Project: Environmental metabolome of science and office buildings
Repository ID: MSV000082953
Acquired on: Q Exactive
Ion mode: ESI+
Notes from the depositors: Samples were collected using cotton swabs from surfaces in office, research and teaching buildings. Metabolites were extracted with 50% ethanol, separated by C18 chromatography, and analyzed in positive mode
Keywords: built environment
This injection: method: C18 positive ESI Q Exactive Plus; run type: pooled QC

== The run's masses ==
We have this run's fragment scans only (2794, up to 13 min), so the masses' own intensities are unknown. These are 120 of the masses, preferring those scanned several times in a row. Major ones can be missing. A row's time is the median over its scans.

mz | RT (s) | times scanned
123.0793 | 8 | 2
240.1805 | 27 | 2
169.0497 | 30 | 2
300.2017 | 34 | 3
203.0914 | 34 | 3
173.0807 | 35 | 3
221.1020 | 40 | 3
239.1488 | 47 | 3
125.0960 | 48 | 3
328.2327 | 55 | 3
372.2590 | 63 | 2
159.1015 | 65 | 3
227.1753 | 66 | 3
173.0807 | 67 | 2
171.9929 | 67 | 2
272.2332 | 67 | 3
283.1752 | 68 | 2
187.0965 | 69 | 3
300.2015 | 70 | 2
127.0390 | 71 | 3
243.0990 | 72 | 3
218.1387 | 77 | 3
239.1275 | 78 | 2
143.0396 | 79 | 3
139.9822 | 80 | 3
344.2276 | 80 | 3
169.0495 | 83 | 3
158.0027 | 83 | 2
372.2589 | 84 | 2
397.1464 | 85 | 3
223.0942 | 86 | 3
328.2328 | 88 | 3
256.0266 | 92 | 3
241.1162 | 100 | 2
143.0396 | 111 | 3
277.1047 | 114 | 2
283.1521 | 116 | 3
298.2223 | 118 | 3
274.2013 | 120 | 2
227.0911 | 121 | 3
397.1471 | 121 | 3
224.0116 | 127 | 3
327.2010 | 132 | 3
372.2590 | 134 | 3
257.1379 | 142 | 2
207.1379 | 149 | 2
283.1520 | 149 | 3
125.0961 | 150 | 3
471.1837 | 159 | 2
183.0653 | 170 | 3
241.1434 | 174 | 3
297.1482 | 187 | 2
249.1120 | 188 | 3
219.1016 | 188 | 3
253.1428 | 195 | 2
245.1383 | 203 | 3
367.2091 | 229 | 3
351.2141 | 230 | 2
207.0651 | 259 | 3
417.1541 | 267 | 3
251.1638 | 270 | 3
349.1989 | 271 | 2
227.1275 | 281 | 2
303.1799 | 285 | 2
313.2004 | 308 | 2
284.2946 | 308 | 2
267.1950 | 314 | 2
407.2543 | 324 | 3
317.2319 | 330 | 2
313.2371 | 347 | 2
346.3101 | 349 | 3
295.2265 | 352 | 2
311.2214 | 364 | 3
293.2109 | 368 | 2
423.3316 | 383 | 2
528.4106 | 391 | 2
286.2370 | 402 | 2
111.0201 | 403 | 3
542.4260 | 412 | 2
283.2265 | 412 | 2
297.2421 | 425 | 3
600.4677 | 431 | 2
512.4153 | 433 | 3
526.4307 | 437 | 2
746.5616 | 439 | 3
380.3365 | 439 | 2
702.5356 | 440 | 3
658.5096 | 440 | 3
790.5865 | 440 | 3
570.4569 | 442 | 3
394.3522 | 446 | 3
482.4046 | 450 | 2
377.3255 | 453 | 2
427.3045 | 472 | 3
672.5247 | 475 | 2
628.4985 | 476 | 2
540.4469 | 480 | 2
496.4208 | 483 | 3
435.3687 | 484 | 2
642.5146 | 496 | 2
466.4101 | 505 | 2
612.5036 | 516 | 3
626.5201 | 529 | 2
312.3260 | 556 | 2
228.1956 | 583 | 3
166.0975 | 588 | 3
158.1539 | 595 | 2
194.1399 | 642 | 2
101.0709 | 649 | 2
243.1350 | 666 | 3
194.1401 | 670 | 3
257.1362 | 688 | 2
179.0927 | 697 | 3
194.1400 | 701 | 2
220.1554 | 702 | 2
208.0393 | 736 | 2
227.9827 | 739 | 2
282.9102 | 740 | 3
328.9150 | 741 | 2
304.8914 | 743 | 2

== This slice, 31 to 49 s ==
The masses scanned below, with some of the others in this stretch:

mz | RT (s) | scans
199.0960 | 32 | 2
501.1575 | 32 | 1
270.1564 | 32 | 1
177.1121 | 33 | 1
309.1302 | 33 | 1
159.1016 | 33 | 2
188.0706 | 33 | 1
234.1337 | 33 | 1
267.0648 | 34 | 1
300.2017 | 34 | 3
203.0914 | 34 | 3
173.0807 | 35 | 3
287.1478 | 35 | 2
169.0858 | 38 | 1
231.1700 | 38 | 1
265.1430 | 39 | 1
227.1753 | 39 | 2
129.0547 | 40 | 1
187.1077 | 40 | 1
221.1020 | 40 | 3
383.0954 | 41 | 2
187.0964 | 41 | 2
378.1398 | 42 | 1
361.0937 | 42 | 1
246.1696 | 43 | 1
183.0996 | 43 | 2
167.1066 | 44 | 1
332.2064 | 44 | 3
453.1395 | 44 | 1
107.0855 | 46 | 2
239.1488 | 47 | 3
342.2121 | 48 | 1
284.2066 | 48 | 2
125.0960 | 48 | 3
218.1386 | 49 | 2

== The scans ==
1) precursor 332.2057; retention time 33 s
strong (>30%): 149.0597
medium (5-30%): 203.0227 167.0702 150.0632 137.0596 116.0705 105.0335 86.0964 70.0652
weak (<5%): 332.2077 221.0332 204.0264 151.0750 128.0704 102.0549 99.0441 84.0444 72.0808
Best ion formula, uncertain: C16H30NO6+. This scan alone may not settle the call. Confidence 0.62.
Peaks:
105.0335 C7H5O+
137.0596 C8H9O2+
149.0597 C9H9O2+
167.0702 C9H11O3+
332.2077 C16H30NO6+ precursor

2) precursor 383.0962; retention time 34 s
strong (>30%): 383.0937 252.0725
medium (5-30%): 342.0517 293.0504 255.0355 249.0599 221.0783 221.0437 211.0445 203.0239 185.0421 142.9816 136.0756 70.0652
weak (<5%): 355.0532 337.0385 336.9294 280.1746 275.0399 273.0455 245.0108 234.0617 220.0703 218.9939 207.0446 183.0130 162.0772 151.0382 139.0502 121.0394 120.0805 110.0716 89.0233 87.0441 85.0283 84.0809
Neutral losses: C6H10O5 to 221.0437. Small ions: 162.0772 C7H8N5+, 136.0756 C8H10NO+, 120.0805 C8H10N+, 89.0233 C3H5O3+, 84.0809 C5H10N+, 70.0652 C4H8N+.

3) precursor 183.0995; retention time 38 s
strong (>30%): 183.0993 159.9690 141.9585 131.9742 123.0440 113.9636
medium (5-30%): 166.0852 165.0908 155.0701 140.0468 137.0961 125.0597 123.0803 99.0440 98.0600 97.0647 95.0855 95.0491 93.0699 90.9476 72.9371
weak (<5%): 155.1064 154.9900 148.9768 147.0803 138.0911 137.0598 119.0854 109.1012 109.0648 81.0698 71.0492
Best ion formula, uncertain: C6H11N6O+. This scan alone may not settle the call. Some main peaks are unassigned, so the spectrum may be mixed.

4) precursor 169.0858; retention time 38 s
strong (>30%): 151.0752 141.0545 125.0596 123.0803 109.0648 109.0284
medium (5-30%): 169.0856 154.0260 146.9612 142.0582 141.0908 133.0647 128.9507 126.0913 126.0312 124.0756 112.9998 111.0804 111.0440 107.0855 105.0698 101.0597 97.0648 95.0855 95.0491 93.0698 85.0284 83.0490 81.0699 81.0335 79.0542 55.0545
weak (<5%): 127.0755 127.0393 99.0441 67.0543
Ion formula C9H13O3+; adduct and structure open. Confidence 1.00.
Peaks:
55.0545 C4H7+
67.0543 C5H7+
79.0542 C6H7+ (loss of C3H6O3)
81.0335 C5H5O+ (loss of C4H8O2)
81.0699 C6H9+ (loss of C3H4O3)
83.0490 C5H7O+ (loss of C4H6O2)
85.0284 C4H5O2+ (loss of C5H8O)
93.0698 C7H9+ (loss of C2H4O3)
95.0491 C6H7O+ (loss of C3H6O2)
95.0855 C7H11+ (loss of C2H2O3)
97.0648 C6H9O+ (loss of C3H4O2)
99.0441 C5H7O2+ (loss of C4H6O)
101.0597 C5H9O2+ (loss of C4H4O)
105.0698 C8H9+ (loss of CH2O2 + H2O)
107.0855 C8H11+ (loss of CH2O3)
109.0284 C6H5O2+ (loss of C3H8O)
109.0648 C7H9O+ (loss of C2H4O2)
111.0440 C6H7O2+ (loss of C3H6O)
111.0804 C7H11O+ (loss of C2H2O2)
123.0803 C8H11O+ (loss of CH2O2)
125.0596 C7H9O2+ (loss of C2H4O)
126.0312 C6H6O3+•
127.0393 C6H7O3+ (loss of C3H6)
127.0755 C7H11O2+ (loss of C2H2O)
133.0647 C9H9O+ (loss of 2 H2O)
141.0545 C7H9O3+ (loss of C2H4)
141.0908 C8H13O2+ (loss of CO)
151.0752 C9H11O2+ (loss of H2O)
169.0856 C9H13O3+ precursor

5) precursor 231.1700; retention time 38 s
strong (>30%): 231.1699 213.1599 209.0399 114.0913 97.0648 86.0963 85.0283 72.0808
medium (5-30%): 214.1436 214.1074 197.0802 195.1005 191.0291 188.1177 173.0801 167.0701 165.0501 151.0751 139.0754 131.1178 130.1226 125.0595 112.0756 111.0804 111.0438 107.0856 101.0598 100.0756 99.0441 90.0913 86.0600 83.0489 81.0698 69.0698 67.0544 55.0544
Ion C11H23N2O3+, likely [M+H]+ of C11H22N2O3; structure open. Confidence 0.80.
Peaks:
55.0544 C4H7+
67.0544 C5H7+
69.0698 C5H9+
72.0808 C4H10N+
81.0698 C6H9+
83.0489 C5H7O+
85.0283 C4H5O2+
86.0600 C4H8NO+
86.0963 C5H12N+
90.0913 C4H12NO+
97.0648 C6H9O+
99.0441 C5H7O2+
100.0756 C5H10NO+
101.0598 C5H9O2+
107.0856 C8H11+
111.0438 C6H7O2+
111.0804 C7H11O+
112.0756 C6H10NO+
114.0913 C6H12NO+
125.0595 C7H9O2+
130.1226 C7H16NO+
131.1178 C6H15N2O+
139.0754 C8H11O2+
213.1599 C11H21N2O2+ (loss of H2O)
214.1436 C11H20NO3+ (loss of NH3)
231.1699 C11H23N2O3+ precursor

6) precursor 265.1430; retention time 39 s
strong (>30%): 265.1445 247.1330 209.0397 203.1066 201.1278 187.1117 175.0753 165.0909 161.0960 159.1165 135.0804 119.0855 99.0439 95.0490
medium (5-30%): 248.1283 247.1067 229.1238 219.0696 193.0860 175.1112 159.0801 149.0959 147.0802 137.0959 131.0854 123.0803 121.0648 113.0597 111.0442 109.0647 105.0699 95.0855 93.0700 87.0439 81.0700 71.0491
Ion formula C15H21O4+; adduct and structure open. Confidence 1.00.
Peaks:
71.0491 C4H7O+
81.0700 C6H9+
87.0439 C4H7O2+
93.0700 C7H9+
95.0490 C6H7O+
95.0855 C7H11+
99.0439 C5H7O2+
105.0699 C8H9+
109.0647 C7H9O+
111.0442 C6H7O2+
113.0597 C6H9O2+
119.0855 C9H11+
121.0648 C8H9O+
123.0803 C8H11O+
131.0854 C10H11+
135.0804 C9H11O+
137.0959 C9H13O+
147.0802 C10H11O+
149.0959 C10H13O+
159.0801 C11H11O+
159.1165 C12H15+
161.0960 C11H13O+
165.0909 C10H13O2+
175.0753 C11H11O2+ (loss of C4H10O2)
175.1112 C12H15O+ (loss of C3H6O3)
187.1117 C13H15O+ (loss of C2H6O3)
193.0860 C11H13O3+ (loss of C4H8O)
201.1278 C14H17O+ (loss of CH2O2 + H2O)
203.1066 C13H15O2+ (loss of C2H6O2)
247.1330 C15H19O3+ (loss of H2O)
265.1445 C15H21O4+ precursor

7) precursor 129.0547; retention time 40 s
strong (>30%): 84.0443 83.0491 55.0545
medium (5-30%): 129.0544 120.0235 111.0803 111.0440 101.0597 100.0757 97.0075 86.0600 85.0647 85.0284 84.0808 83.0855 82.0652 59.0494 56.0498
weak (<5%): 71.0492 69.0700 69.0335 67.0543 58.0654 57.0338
Ion C6H9O3+, likely [M+H]+ of C6H8O3; structure open. Confidence 0.74.
Peaks:
55.0545 C4H7+ (loss of C2H2O3)
59.0494 C3H7O+ (loss of C3H2O2)
71.0492 C4H7O+ (loss of C2H2O2)
83.0491 C5H7O+ (loss of CH2O2)
85.0284 C4H5O2+ (loss of C2H4O)
85.0647 C5H9O+ (loss of CO2)
101.0597 C5H9O2+ (loss of CO)
111.0440 C6H7O2+ (loss of H2O)
129.0544 C6H9O3+ precursor

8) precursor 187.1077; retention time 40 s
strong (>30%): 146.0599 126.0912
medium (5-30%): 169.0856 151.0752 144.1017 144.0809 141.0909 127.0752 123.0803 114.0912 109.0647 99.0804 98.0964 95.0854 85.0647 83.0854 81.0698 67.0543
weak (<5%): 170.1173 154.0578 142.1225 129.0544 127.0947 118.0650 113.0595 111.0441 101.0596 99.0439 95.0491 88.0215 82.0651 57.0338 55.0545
Ion C8H15N2O3+, likely [M+H]+ of C8H14N2O3; structure open. Confidence 0.79.
Peaks:
67.0543 C5H7+
81.0698 C6H9+
82.0651 C5H8N+
83.0854 C6H11+
85.0647 C5H9O+
95.0854 C7H11+ (loss of CH4N2O3)
98.0964 C6H12N+ (loss of C2H3NO3)
99.0804 C6H11O+ (loss of C2H4N2O2)
109.0647 C7H9O+ (loss of CH6N2O2)
111.0441 C6H7O2+ (loss of C2H8N2O)
113.0595 C6H9O2+ (loss of C2H6N2O)
114.0912 C6H12NO+ (loss of C2H3NO2)
126.0912 C7H12NO+ (loss of CH3NO2)
127.0752 C7H11O2+ (loss of CH4N2O)
144.1017 C7H14NO2+ (loss of HNCO)

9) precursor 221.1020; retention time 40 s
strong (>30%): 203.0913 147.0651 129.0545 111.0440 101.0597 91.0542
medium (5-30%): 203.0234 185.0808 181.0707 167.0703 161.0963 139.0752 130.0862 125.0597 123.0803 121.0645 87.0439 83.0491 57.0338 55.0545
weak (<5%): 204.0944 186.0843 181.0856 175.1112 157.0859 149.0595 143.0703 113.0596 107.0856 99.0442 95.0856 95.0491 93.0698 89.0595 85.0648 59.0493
Ion formula C9H17O6+; adduct and structure open. Confidence 1.00.
Peaks:
55.0545 C4H7+
57.0338 C3H5O+
59.0493 C3H7O+
83.0491 C5H7O+
85.0648 C5H9O+
87.0439 C4H7O2+
89.0595 C4H9O2+
91.0542 C7H7+
95.0491 C6H7O+
101.0597 C5H9O2+
111.0440 C6H7O2+
121.0645 C8H9O+
123.0803 C8H11O+
125.0597 C7H9O2+
129.0545 C6H9O3+ (loss of C3H8O3)
139.0752 C8H11O2+
143.0703 C7H11O3+ (loss of C2H6O3)
147.0651 C6H11O4+ (loss of C3H6O2)
167.0703 C9H11O3+ (loss of 3 H2O)
181.0707 C6H13O6+ (loss of C3H4)
185.0808 C9H13O4+ (loss of 2 H2O)
203.0913 C9H15O5+ (loss of H2O)

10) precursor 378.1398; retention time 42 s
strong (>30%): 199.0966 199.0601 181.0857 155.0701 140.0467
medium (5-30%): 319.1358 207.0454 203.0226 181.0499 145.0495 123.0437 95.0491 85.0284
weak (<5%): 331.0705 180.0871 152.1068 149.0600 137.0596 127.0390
Glucosyringic acid, COc1cc(C(=O)O)cc(OC)c1OC1OC(CO)C(O)C(O)C1O or a close isomer (C15H20O10, [M+NH4]+). Confidence 0.92. Likely class: Tannins.
Chance of each structure for C15H20O10 [M+NH4]+:
Glucosyringic acid, COc1cc(C(=O)O)cc(OC)c1OC1OC(CO)C(O)C(O)C1O 0.34
Benzoic acid + 1O, 2MeO, O-Hex, COc1cc(C(=O)OC2OC(CO)C(O)C(O)C2O)cc(OC)c1O 0.18
none of these 0.48
Peaks:
85.0284 C4H5O2+
95.0491 C6H7O+
123.0437 C7H7O2+
137.0596 C8H9O2+
140.0467 C7H8O3+•
145.0495 C6H9O4+
155.0701 C8H11O3+
181.0499 C9H9O4+
181.0857 C10H13O3+
199.0601 C9H11O5+
199.0966 C10H15O4+

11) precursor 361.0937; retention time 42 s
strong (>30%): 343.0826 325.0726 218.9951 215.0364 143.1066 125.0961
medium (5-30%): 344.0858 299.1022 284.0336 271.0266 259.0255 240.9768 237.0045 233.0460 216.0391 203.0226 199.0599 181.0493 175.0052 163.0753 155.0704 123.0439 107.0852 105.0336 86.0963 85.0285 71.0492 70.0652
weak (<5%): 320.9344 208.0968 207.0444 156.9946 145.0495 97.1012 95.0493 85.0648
Neutral losses: H2O to 343.0826, 2 H2O to 325.0726, C6H10O4 to 215.0364. Small ions: 155.0704 C8H11O3+, 143.1066 C8H15O2+, 125.0961 C8H13O+, 123.0439 C7H7O2+, 107.0852 C8H11+, 86.0963 C5H12N+, 85.0285 C4H5O2+, 71.0492 C4H7O+, 70.0652 C4H8N+. Tentative formulas, best first: C14H18N4NaO4S+ 0.08.

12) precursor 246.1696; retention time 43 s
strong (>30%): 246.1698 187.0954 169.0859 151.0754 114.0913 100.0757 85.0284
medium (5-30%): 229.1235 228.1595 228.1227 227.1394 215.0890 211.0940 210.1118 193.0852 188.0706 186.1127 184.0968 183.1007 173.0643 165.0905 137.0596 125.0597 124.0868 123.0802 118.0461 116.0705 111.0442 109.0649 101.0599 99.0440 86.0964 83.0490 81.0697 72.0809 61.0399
Ion formula C12H24NO4+; adduct and structure open. Confidence 0.97.
Peaks:
72.0809 C4H10N+
81.0697 C6H9+
83.0490 C5H7O+
85.0284 C4H5O2+
86.0964 C5H12N+
99.0440 C5H7O2+
100.0757 C5H10NO+
101.0599 C5H9O2+
109.0649 C7H9O+
111.0442 C6H7O2+
114.0913 C6H12NO+
116.0705 C5H10NO2+
123.0802 C8H11O+
125.0597 C7H9O2+
151.0754 C9H11O2+
165.0905 C10H13O2+
169.0859 C9H13O3+
183.1007 C10H15O3+
184.0968 C9H14NO3+
186.1127 C9H16NO3+ (loss of C3H8O)
187.0954 C9H15O4+ (loss of C3H9N)
228.1595 C12H22NO3+ (loss of H2O)
246.1698 C12H24NO4+ precursor

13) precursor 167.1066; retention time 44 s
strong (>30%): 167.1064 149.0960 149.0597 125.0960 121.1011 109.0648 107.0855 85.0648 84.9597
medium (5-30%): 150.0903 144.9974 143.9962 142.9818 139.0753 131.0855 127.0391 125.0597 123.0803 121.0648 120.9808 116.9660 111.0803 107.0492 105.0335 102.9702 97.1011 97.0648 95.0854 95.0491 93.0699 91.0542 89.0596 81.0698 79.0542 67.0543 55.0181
Ion C10H15O2+, likely [M+H]+ of C10H14O2; structure open. Confidence 0.80.
Peaks:
55.0181 C3H3O+
67.0543 C5H7+
79.0542 C6H7+ (loss of C4H8O2)
81.0698 C6H9+ (loss of C4H6O2)
85.0648 C5H9O+ (loss of C5H6O)
91.0542 C7H7+ (loss of C3H8O2)
93.0699 C7H9+ (loss of C3H6O2)
95.0491 C6H7O+ (loss of C4H8O)
95.0854 C7H11+ (loss of C3H4O2)
97.0648 C6H9O+ (loss of C4H6O)
97.1011 C7H13+ (loss of C3H2O2)
105.0335 C7H5O+
107.0492 C7H7O+ (loss of C3H8O)
107.0855 C8H11+ (loss of C2H4O2)
109.0648 C7H9O+ (loss of C3H6O)
111.0803 C7H11O+ (loss of C3H4O)
121.0648 C8H9O+ (loss of C2H6O)
121.1011 C9H13+ (loss of CH2O2)
123.0803 C8H11O+ (loss of C2H4O)
125.0597 C7H9O2+ (loss of C3H6)
125.0960 C8H13O+ (loss of C2H2O)
131.0855 C10H11+ (loss of 2 H2O)
139.0753 C8H11O2+ (loss of C2H4)
149.0960 C10H13O+ (loss of H2O)
167.1064 C10H15O2+ precursor

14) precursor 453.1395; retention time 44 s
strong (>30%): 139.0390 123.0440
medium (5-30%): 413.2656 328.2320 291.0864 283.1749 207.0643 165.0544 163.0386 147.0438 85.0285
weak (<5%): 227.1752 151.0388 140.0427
Ion C21H25O11+, likely [M+H]+ of C21H24O11; structure open. Confidence 0.98. Likely class: Flavonoids.
Chance of each structure for C21H24O11 [M+H]+:
Catechin 7-O-glucopyranoside, OCC1OC(Oc2cc(O)c3c(c2)OC(c2ccc(O)c(O)c2)C(O)C3)C(O)C(O)C1O 0.50
Catechin-5-O-glucoside, OCC1OC(Oc2cc(O)cc3c2CC(O)C(c2ccc(O)c(O)c2)O3)C(O)C(O)C1O 0.17
Catechin 4'-O-glucopyranoside, OCC1OC(Oc2ccc(C3Oc4cc(O)cc(O)c4CC3O)cc2O)C(O)C(O)C1O 0.07
Catechin 3'-glucoside, OCC1OC(Oc2cc(C3Oc4cc(O)cc(O)c4CC3O)ccc2O)C(O)C(O)C1O 0.05
none of these 0.21
Peaks:
85.0285 C4H5O2+
123.0440 C7H7O2+
139.0390 C7H7O3+
147.0438 C9H7O2+
163.0386 C9H7O3+
165.0544 C9H9O3+
207.0643 C11H11O4+
291.0864 C15H15O6+

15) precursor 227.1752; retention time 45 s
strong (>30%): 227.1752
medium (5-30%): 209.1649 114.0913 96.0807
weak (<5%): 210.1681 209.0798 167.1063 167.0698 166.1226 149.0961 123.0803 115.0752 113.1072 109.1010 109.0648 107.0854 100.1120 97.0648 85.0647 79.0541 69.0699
Ion formula C12H23N2O2+; adduct and structure open. Confidence 0.99.
Peaks:
69.0699 C5H9+
79.0541 C6H7+
85.0647 C5H9O+
96.0807 C6H10N+
97.0648 C6H9O+
100.1120 C6H14N+
113.1072 C6H13N2+
114.0913 C6H12NO+
115.0752 C6H11O2+
149.0961 C10H13O+
166.1226 C10H16NO+ (loss of C2H7NO)
167.1063 C10H15O2+ (loss of C2H8N2)
209.1649 C12H21N2O+ (loss of H2O)
227.1752 C12H23N2O2+ precursor

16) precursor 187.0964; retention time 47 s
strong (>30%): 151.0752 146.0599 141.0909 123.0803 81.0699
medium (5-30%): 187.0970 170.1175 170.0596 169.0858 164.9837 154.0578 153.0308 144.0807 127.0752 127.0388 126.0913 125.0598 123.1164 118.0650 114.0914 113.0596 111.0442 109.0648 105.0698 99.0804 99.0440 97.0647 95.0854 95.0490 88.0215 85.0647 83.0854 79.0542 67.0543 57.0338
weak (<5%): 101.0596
Ion C9H15O4+, likely [M+H]+ of C9H14O4; structure open. Confidence 0.86.
Peaks:
57.0338 C3H5O+
67.0543 C5H7+
79.0542 C6H7+
81.0699 C6H9+
83.0854 C6H11+
85.0647 C5H9O+
95.0490 C6H7O+ (loss of C3H8O3)
95.0854 C7H11+ (loss of C2H4O4)
97.0647 C6H9O+ (loss of C3H6O3)
99.0440 C5H7O2+ (loss of C4H8O2)
99.0804 C6H11O+ (loss of C3H4O3)
101.0596 C5H9O2+ (loss of C4H6O2)
105.0698 C8H9+
109.0648 C7H9O+ (loss of C2H6O3)
111.0442 C6H7O2+ (loss of C3H8O2)
113.0596 C6H9O2+ (loss of C3H6O2)
123.0803 C8H11O+ (loss of CH2O2 + H2O)
125.0598 C7H9O2+ (loss of C2H6O2)
127.0388 C6H7O3+ (loss of C3H8O)
127.0752 C7H11O2+ (loss of C2H4O2)
141.0909 C8H13O2+ (loss of CH2O2)
151.0752 C9H11O2+ (loss of 2 H2O)
169.0858 C9H13O3+ (loss of H2O)
187.0970 C9H15O4+ precursor

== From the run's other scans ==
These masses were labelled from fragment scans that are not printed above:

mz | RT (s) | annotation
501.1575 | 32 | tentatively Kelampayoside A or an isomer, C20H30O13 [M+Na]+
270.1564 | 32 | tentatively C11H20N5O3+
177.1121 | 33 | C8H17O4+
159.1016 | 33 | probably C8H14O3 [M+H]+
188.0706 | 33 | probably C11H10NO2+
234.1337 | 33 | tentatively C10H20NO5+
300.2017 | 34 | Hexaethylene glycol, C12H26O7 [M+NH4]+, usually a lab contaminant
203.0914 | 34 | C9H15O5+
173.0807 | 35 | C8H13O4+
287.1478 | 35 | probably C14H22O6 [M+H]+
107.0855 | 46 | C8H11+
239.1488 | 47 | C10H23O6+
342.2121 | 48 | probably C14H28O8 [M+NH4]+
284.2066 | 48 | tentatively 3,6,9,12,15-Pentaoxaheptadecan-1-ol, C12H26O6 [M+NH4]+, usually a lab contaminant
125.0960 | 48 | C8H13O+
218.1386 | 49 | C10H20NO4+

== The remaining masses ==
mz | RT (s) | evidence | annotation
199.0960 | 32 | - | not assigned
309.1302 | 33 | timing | probably [M+Na]+ of the molecule that gives 287.1478 (C14H22O6)
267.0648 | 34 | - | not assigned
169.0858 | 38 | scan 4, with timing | probably [M+H-H2O]+ of the molecule that gives 187.0964 (C9H14O4)
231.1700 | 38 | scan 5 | probably C11H22N2O3 [M+H]+
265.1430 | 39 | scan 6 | C15H21O4+
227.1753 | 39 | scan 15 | C12H23N2O2+
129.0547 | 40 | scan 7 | probably C6H8O3 [M+H]+
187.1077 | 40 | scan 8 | probably C8H14N2O3 [M+H]+
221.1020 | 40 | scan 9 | C9H17O6+
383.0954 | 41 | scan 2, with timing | probably [M+Na]+ of the molecule that gives 378.1398 (Glucosyringic acid or an isomer)
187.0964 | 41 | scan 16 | probably C9H14O4 [M+H]+
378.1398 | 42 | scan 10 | Glucosyringic acid or an isomer, C15H20O10 [M+NH4]+
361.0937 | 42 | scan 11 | not assigned
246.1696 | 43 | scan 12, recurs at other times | C12H24NO4+ (perhaps background, or a peak's tail)
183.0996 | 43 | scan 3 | tentatively C6H11N6O+ (the spectrum may be mixed)
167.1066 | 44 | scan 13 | probably C10H14O2 [M+H]+
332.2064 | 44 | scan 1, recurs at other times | tentatively C16H30NO6+ (perhaps background, or a peak's tail)
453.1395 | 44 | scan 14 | probably C21H24O11 [M+H]+

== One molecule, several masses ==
- At 35 s, 2 masses probably come from one molecule, C14H22O6: 287.1478 [M+H]+ and 309.1302 [M+Na]+.
- At 41 s, 2 masses probably come from one molecule, C9H14O4: 187.0964 [M+H]+ and 169.0858 [M+H-H2O]+.
- At 42 s, 2 masses probably come from one molecule, Glucosyringic acid or an isomer (C15H20O10): 378.1398 [M+NH4]+ and 383.0954 [M+Na]+.